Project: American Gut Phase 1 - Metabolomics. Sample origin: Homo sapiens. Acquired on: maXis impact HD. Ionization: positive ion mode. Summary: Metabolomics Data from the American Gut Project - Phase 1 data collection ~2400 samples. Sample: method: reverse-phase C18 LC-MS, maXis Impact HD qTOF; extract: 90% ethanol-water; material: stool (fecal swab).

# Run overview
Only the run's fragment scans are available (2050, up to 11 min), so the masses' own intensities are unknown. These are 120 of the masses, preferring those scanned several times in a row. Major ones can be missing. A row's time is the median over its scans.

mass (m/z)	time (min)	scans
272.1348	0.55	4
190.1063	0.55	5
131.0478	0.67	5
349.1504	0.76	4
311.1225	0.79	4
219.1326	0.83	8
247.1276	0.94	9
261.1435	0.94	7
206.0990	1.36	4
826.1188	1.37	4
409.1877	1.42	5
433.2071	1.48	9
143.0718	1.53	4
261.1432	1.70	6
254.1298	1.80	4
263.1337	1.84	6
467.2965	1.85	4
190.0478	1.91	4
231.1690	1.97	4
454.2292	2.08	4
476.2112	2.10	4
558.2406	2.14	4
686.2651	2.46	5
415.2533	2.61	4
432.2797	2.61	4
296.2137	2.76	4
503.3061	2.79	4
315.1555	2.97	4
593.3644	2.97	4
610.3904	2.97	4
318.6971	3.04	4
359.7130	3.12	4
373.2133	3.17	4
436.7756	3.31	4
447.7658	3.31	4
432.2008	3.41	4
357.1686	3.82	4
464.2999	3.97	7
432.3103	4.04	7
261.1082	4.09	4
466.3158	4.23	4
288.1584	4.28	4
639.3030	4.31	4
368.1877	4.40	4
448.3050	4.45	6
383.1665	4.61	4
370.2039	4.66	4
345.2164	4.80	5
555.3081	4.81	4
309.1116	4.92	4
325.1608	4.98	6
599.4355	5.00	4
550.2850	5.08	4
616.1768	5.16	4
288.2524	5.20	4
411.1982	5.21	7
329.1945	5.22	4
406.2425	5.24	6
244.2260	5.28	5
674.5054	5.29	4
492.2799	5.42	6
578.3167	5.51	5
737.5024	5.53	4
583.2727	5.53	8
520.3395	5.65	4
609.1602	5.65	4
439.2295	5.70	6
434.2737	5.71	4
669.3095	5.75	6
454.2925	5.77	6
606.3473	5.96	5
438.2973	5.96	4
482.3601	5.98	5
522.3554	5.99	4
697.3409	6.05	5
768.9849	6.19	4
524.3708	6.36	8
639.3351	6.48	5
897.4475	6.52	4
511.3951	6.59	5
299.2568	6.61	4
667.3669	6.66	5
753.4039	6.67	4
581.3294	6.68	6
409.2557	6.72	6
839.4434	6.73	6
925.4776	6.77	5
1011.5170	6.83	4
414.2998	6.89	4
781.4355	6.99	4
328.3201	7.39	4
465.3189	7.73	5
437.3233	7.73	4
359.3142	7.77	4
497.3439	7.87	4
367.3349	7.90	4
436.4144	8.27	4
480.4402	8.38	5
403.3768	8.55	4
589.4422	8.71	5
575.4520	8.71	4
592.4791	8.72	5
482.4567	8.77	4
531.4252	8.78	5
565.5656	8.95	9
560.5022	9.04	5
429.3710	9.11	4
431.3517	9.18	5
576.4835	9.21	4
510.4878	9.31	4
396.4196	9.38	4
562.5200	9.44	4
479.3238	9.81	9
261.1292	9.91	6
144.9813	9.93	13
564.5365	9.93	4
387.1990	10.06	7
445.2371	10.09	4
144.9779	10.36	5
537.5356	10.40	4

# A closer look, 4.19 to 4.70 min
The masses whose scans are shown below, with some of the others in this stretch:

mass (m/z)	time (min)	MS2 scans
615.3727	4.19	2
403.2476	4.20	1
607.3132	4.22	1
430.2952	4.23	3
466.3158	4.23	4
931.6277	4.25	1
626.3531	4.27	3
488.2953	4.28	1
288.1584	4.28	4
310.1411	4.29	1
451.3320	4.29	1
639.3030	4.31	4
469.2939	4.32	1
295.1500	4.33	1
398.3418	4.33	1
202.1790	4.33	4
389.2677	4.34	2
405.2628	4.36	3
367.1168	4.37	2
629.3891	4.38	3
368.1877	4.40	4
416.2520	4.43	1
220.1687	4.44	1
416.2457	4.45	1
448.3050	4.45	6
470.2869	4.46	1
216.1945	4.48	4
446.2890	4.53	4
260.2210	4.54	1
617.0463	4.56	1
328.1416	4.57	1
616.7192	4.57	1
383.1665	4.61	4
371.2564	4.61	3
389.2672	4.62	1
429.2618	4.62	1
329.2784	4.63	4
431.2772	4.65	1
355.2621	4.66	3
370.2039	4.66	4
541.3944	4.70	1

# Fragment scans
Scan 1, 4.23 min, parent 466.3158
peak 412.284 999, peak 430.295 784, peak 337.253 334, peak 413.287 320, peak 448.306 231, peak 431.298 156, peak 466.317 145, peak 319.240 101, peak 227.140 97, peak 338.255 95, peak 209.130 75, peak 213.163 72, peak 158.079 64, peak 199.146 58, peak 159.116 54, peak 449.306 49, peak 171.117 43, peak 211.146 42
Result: glycocholic acid, C26H43NO6, [M+H]+, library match (level 2). SMILES CC(CCC(=O)NCC(=O)O)C1CCC2C3C(O)CC4CC(O)CCC4(C)C3CC(O)C12C.
Fragment ions: 466.317 = precursor; 430.295 = C26H40NO4+ (2 H2O lost); 412.284 = C26H38NO3+ (3 H2O lost); 319.240 = C24H31+; 227.140 = C16H19O+; 213.163 = C16H21+; 211.146 = C16H19+; 209.130 = C16H17+; 199.146 = C15H19+; 159.116 = C12H15+; 158.079 = C7H12NO3+

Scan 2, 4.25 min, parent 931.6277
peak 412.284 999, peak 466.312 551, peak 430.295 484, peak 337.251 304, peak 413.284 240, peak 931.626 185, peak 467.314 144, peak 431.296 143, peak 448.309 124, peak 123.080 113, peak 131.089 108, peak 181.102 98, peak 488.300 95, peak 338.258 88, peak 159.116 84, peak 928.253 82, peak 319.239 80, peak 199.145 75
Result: Comes out with scan 1, and together they fit one molecule, C26H43NO6, as [M+H]+ there and [2M+H]+ here. So this ion is probably C52H87N2O12+.
Fragment ions: 931.626 = precursor; 466.312 = C26H44NO6+; 337.251 = C24H33O+; 319.239 = C24H31+; 159.116 = C12H15+; 123.080 = C8H11O+

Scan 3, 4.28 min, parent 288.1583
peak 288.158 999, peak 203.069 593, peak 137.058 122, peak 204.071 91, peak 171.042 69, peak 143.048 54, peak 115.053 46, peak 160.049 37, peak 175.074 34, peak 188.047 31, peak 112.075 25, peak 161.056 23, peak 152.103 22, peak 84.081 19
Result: Ion formula C17H22NO3+; adduct and structure open. (p = 1.00).
Fragment ions: 288.158 = precursor; 203.069 = C12H11O3+ (C5H11N lost); 175.074 = C11H11O2+; 171.042 = C11H7O2+; 143.048 = C10H7O+; 137.058 = C8H9O2+; 115.053 = C9H7+; 112.075 = C6H10NO+

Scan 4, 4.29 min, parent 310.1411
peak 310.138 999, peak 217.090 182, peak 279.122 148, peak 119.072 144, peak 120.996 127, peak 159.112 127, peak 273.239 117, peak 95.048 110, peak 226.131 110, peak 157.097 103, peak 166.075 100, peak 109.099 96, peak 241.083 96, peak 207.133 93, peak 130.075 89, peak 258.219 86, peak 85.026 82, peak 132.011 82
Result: Best ion formula, uncertain: C17H21NNaO3+. This ion alone may not settle the call. (p = 0.84).
Fragment ions: 310.138 = precursor; 95.048 = C6H7O+; 85.026 = C2H6NaO2+

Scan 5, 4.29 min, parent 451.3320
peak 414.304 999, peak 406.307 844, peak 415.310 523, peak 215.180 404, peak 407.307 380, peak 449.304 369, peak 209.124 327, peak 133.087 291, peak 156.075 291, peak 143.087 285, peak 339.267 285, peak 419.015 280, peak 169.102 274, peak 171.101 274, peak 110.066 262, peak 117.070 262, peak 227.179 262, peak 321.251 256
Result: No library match. No formula scored well. Losses from the precursor: 2 H2O to 415.310, CH3NO to 406.307. By mass alone: 117.070 C9H9+.

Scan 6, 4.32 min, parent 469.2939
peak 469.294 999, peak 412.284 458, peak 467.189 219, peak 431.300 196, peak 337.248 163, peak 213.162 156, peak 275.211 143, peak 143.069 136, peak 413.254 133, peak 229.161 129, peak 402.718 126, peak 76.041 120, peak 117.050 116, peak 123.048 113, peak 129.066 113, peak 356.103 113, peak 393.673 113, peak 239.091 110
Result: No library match. No formula scored well. Losses from the precursor: C5H8O4 to 337.248.

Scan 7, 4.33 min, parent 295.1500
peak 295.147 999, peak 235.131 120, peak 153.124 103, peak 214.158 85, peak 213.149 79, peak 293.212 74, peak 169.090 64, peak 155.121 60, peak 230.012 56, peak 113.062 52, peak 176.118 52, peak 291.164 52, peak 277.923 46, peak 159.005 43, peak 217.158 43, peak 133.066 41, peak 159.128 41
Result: Best ion formula, uncertain: C14H24NaO5+. A better scan would help confirm this.

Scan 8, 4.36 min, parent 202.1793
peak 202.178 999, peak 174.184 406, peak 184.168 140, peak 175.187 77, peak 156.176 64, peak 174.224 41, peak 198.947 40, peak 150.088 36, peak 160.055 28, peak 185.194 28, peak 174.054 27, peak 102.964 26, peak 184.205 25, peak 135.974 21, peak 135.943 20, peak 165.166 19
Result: Likely formula C11H23NO2 ([M+H]+, ion C11H24NO2+). A better scan would help confirm this. (p = 0.84).
Fragment ions: 202.178 = precursor; 184.168 = C11H22NO+ (H2O lost); 174.184 = C10H24NO+ (CO lost)

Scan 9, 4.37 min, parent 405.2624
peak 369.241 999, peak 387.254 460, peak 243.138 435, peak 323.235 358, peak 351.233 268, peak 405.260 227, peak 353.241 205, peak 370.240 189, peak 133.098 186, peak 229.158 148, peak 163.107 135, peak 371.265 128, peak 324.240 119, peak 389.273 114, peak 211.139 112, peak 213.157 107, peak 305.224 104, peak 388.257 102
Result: Ion formula C24H37O5+; adduct and structure open. A better scan would help confirm this.

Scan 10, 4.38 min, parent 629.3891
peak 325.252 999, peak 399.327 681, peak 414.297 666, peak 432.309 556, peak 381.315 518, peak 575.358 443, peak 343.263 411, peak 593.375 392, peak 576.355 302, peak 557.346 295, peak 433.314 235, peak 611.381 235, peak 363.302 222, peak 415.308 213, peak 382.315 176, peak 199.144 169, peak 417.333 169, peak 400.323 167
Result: Best ion formula, uncertain: C33H57O11+. A better scan would help confirm this.

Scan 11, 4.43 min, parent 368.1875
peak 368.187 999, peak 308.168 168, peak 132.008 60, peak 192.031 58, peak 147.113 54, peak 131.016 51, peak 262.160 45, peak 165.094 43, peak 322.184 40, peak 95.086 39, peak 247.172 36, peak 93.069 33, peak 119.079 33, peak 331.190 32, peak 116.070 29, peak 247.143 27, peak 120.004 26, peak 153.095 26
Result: Best ion formula, uncertain: C19H30NO4S+. A better scan would help confirm this.

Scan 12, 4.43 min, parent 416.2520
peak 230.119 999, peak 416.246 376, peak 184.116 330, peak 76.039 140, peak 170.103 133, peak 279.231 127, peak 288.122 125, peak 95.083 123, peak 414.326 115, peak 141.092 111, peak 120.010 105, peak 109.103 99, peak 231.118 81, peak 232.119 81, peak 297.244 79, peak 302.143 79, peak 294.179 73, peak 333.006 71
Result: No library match. No formula scored well. By mass alone: 76.039 C2H6NO2+.

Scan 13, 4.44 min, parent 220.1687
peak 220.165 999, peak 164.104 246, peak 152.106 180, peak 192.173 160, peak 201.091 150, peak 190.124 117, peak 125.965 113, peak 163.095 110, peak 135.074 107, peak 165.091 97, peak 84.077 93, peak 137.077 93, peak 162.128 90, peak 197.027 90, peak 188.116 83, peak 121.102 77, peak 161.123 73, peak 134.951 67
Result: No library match. Formula candidates: C14H22NO+ 0.29. Losses from the precursor: CO to 192.173, C4H8 to 164.104, C5H8 to 152.106.

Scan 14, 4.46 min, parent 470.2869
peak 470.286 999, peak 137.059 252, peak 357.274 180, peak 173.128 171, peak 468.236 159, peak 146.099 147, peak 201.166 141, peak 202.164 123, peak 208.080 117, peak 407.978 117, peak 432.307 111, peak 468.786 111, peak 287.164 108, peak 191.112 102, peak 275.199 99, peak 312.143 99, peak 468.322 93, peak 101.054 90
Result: Ion formula C26H41NNaO5+; adduct and structure open. This ion alone may not settle the call.

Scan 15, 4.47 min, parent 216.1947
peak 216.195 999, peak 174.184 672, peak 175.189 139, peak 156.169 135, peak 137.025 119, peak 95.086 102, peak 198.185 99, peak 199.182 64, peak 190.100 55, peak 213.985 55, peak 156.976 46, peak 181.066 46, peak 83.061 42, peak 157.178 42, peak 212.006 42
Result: Likely formula C12H25NO2 ([M+H]+, ion C12H26NO2+). A better scan would help confirm this. (p = 0.80).
Fragment ions: 216.195 = precursor; 174.184 = C10H24NO+ (C2H2O lost); 95.086 = C7H11+

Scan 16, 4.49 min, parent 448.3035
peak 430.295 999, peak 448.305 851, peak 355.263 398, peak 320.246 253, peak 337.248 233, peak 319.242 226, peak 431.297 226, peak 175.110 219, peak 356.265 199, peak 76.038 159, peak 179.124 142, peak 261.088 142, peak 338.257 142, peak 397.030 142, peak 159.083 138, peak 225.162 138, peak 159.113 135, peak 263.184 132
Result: [M+H]+ of C26H41NO5; a weak lead is 7-oxo-glycolithocholate, CC(CCC(=O)NCC(=O)O)C1CCC2C3C(=O)CC4CC(O)CCC4(C)C3CCC12C or something close to it.

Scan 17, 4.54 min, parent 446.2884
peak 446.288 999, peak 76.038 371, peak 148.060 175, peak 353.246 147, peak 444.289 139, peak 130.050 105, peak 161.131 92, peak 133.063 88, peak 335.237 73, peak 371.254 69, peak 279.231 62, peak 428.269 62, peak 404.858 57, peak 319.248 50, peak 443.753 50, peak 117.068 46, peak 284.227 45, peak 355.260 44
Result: Best ion formula, uncertain: C26H40NO5+. (p = 0.57). Likely class: Steroids and steroid derivatives.
Structure candidates, most likely first: 7-oxo-glycodeoxycholate, CC(CCC(=O)NCC(=O)O)C1CCC2C3C(=O)CC4CC(O)CCC4(C)C3CC(O)C12C as [M+H-H2O]+ 14%; CC(CCC(=O)NCC(=O)O)C1CCC2C3C(O)CC4CC(O)C=CC4(C)C3C=CC12C as [M+H]+ 5%; not listed 81%
Fragment ions: 446.288 = precursor; 371.254 = C24H35O3+ (C2H5NO2 lost); 355.260 = C24H35O2+ (C2H5NO3 lost); 353.246 = C24H33O2+ (C2H7NO3 lost); 335.237 = C24H31O+; 279.231 = C18H31O2+; 161.131 = C12H17+; 148.060 = C5H10NO4+; 133.063 = C9H9O+; 130.050 = C5H8NO3+; 117.068 = C9H9+; 76.038 = C2H6NO2+

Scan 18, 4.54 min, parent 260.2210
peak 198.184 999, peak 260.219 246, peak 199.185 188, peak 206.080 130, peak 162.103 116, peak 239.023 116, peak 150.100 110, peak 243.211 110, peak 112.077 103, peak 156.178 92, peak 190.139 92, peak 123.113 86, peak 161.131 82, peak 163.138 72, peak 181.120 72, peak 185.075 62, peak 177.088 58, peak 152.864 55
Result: Likely formula C14H29NO3 ([M+H]+, ion C14H30NO3+). A better scan would help confirm this. (p = 0.74).
Structure candidates for C14H29NO3 [M+H]+, most likely first: N-[2-(2-hydroxyethoxy)ethyl]decanamide, CCCCCCCCCC(=O)NCCOCCO 14%; N-[2-(2-hydroxyethoxy)ethyl]-N-octylacetamide, CCCCCCCCN(CCOCCO)C(C)=O 5%; N-[3-(2-hydroxyethoxy)propyl]nonanamide, CCCCCCCCC(=O)NCCCOCCO 4%; not listed 77%
Fragment ions: 260.219 = precursor; 198.184 = C12H24NO+ (C2H6O2 lost); 161.131 = C12H17+

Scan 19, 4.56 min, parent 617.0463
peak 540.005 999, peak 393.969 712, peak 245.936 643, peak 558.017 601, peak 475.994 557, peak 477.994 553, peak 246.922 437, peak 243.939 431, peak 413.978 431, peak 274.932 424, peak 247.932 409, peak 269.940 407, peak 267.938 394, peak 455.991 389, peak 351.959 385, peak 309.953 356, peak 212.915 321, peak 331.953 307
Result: Likely inorganic or metal-containing ion. (p = 0.80)

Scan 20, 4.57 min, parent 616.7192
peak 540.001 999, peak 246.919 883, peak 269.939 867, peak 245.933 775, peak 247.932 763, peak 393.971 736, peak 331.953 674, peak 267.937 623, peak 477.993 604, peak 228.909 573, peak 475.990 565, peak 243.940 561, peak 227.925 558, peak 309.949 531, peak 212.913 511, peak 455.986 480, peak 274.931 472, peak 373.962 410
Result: Likely inorganic or metal-containing ion. A better scan would help confirm this. (p = 0.74)

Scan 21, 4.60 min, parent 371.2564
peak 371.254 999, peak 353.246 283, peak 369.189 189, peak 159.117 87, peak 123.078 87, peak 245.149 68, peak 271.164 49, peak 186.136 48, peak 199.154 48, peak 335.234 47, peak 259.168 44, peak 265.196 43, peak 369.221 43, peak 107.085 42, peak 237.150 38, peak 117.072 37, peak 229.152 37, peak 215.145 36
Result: Ion formula C24H35O3+; adduct and structure open.

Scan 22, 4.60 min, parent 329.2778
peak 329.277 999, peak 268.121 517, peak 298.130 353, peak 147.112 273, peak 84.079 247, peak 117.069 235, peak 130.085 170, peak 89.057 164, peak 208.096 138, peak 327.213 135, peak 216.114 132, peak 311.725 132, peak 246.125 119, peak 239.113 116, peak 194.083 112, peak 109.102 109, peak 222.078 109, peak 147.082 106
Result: Best ion formula, uncertain: C18H37N2O3+. A better scan would help confirm this.

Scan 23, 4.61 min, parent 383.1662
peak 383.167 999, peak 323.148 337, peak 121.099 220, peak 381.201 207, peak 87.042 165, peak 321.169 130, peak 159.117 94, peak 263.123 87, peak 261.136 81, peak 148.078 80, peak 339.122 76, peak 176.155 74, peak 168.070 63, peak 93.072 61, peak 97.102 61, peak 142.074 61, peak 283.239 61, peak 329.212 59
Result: Best ion formula, uncertain: C17H28NaO8+. A better scan would help confirm this.

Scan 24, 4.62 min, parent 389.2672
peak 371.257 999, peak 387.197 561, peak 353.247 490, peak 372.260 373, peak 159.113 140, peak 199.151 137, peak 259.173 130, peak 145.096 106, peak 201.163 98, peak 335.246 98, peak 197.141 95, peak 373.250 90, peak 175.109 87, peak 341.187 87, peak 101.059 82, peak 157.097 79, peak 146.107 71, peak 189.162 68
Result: Likely formula C24H36O4 ([M+H]+, ion C24H37O4+). (p = 0.71). Likely class: Steroids and steroid derivatives.
Structure candidates for C24H36O4 [M+H]+, most likely first: 3,12-Diketocholanic acid, CC(CCC(=O)O)C1CCC2C3CCC4CC(=O)CCC4(C)C3CC(=O)C12C 16%; 3,11-Dioxo-5beta-cholan-24-oic Acid, CC(CCC(=O)O)C1CCC2C3CCC4CC(=O)CCC4(C)C3C(=O)CC12C 5%; CC12CCC(=O)CC1CCC1C2CCC2(C)C1CC1CC(CCC(=O)O)C12O 3%; not listed 76%
Fragment ions: 371.257 = C24H35O3+ (H2O lost); 353.247 = C24H33O2+ (2 H2O lost); 201.163 = C15H21+; 189.162 = C14H21+; 175.109 = C12H15O+; 101.059 = C5H9O2+

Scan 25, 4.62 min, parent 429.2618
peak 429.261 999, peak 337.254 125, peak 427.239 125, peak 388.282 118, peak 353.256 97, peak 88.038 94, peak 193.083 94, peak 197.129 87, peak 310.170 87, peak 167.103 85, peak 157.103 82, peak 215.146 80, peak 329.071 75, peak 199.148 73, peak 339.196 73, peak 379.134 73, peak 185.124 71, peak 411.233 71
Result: Best ion formula, uncertain: C24H38NaO5+. A better scan would help confirm this.

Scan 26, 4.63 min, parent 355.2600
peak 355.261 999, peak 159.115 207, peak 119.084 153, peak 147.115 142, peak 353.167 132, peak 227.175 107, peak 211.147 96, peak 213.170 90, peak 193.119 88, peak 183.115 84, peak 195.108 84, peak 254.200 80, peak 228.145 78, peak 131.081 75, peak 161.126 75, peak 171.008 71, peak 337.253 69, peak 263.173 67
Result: Ion formula C24H35O2+; adduct and structure open. A better scan would help confirm this.

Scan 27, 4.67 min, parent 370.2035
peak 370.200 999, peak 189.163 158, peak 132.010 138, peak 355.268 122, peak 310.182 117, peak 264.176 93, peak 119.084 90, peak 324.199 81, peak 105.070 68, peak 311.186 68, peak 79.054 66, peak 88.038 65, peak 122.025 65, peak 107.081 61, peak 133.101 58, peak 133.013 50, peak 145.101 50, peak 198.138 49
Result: Best ion formula, uncertain: C19H32NO4S+. (p = 0.79).
Fragment ions: 370.200 = precursor; 324.199 = C18H30NO2S+ (CH2O2 lost); 310.182 = C17H28NO2S+ (C2H4O2 lost); 264.176 = C16H26NS+; 189.163 = C14H21+; 145.101 = C11H13+; 133.101 = C10H13+; 132.010 = C4H6NO2S+; 119.084 = C9H11+; 105.070 = C8H9+; 88.038 = C3H6NO2+; 79.054 = C6H7+

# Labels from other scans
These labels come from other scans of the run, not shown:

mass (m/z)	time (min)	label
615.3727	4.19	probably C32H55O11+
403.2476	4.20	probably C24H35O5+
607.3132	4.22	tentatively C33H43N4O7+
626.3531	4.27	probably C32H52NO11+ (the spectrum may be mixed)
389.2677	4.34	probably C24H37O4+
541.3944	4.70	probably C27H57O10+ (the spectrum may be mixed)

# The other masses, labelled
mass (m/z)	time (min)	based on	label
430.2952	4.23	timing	probably [M+H-2H2O]+ of the molecule that gives 466.3158 (putatively glycocholic acid)
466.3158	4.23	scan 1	putatively glycocholic acid, C26H43NO6 [M+H]+
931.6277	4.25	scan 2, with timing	probably [2M+H]+ of the molecule that gives 466.3158 (putatively glycocholic acid)
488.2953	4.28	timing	probably [M+Na]+ of the molecule that gives 466.3158 (putatively glycocholic acid)
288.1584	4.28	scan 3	C17H22NO3+
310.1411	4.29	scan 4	tentatively C17H21NNaO3+
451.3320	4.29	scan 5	unlabelled
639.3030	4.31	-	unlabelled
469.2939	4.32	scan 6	unlabelled
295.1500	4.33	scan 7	tentatively C14H24NaO5+
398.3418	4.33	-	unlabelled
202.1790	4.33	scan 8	probably C11H23NO2 [M+H]+
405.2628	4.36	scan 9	probably C24H37O5+
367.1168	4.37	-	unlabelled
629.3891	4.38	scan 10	tentatively C33H57O11+
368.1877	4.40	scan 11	tentatively C19H30NO4S+
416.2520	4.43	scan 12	unlabelled
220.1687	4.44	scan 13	unlabelled
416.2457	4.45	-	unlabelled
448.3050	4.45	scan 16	tentatively 7-oxo-glycolithocholate or an isomer, C26H41NO5 [M+H]+
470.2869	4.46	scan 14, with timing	probably [M+Na]+ of the molecule that gives 448.3050 (tentatively 7-oxo-glycolithocholate or an isomer)
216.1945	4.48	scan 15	probably C12H25NO2 [M+H]+
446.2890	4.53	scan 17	tentatively C26H40NO5+
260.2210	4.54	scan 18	probably C14H29NO3 [M+H]+
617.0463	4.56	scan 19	probably an inorganic or metal-containing ion
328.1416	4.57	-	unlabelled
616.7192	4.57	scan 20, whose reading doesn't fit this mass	unlabelled
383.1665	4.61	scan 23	tentatively C17H28NaO8+
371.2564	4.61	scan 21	probably C24H35O3+
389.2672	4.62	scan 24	probably C24H36O4 [M+H]+
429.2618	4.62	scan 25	tentatively C24H38NaO5+
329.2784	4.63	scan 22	tentatively C18H37N2O3+
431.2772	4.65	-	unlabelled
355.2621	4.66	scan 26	probably C24H35O2+
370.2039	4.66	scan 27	tentatively C19H32NO4S+

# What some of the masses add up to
- At 4.23 min, 4 masses probably come from one molecule, putatively glycocholic acid (C26H43NO6): 466.3158 [M+H]+, 488.2953 [M+Na]+, 430.2952 [M+H-2H2O]+ and 931.6277 [2M+H]+.
- At 4.45 min, 2 masses probably come from one molecule, tentatively 7-oxo-glycolithocholate or an isomer (C26H41NO5): 448.3050 [M+H]+ and 470.2869 [M+Na]+.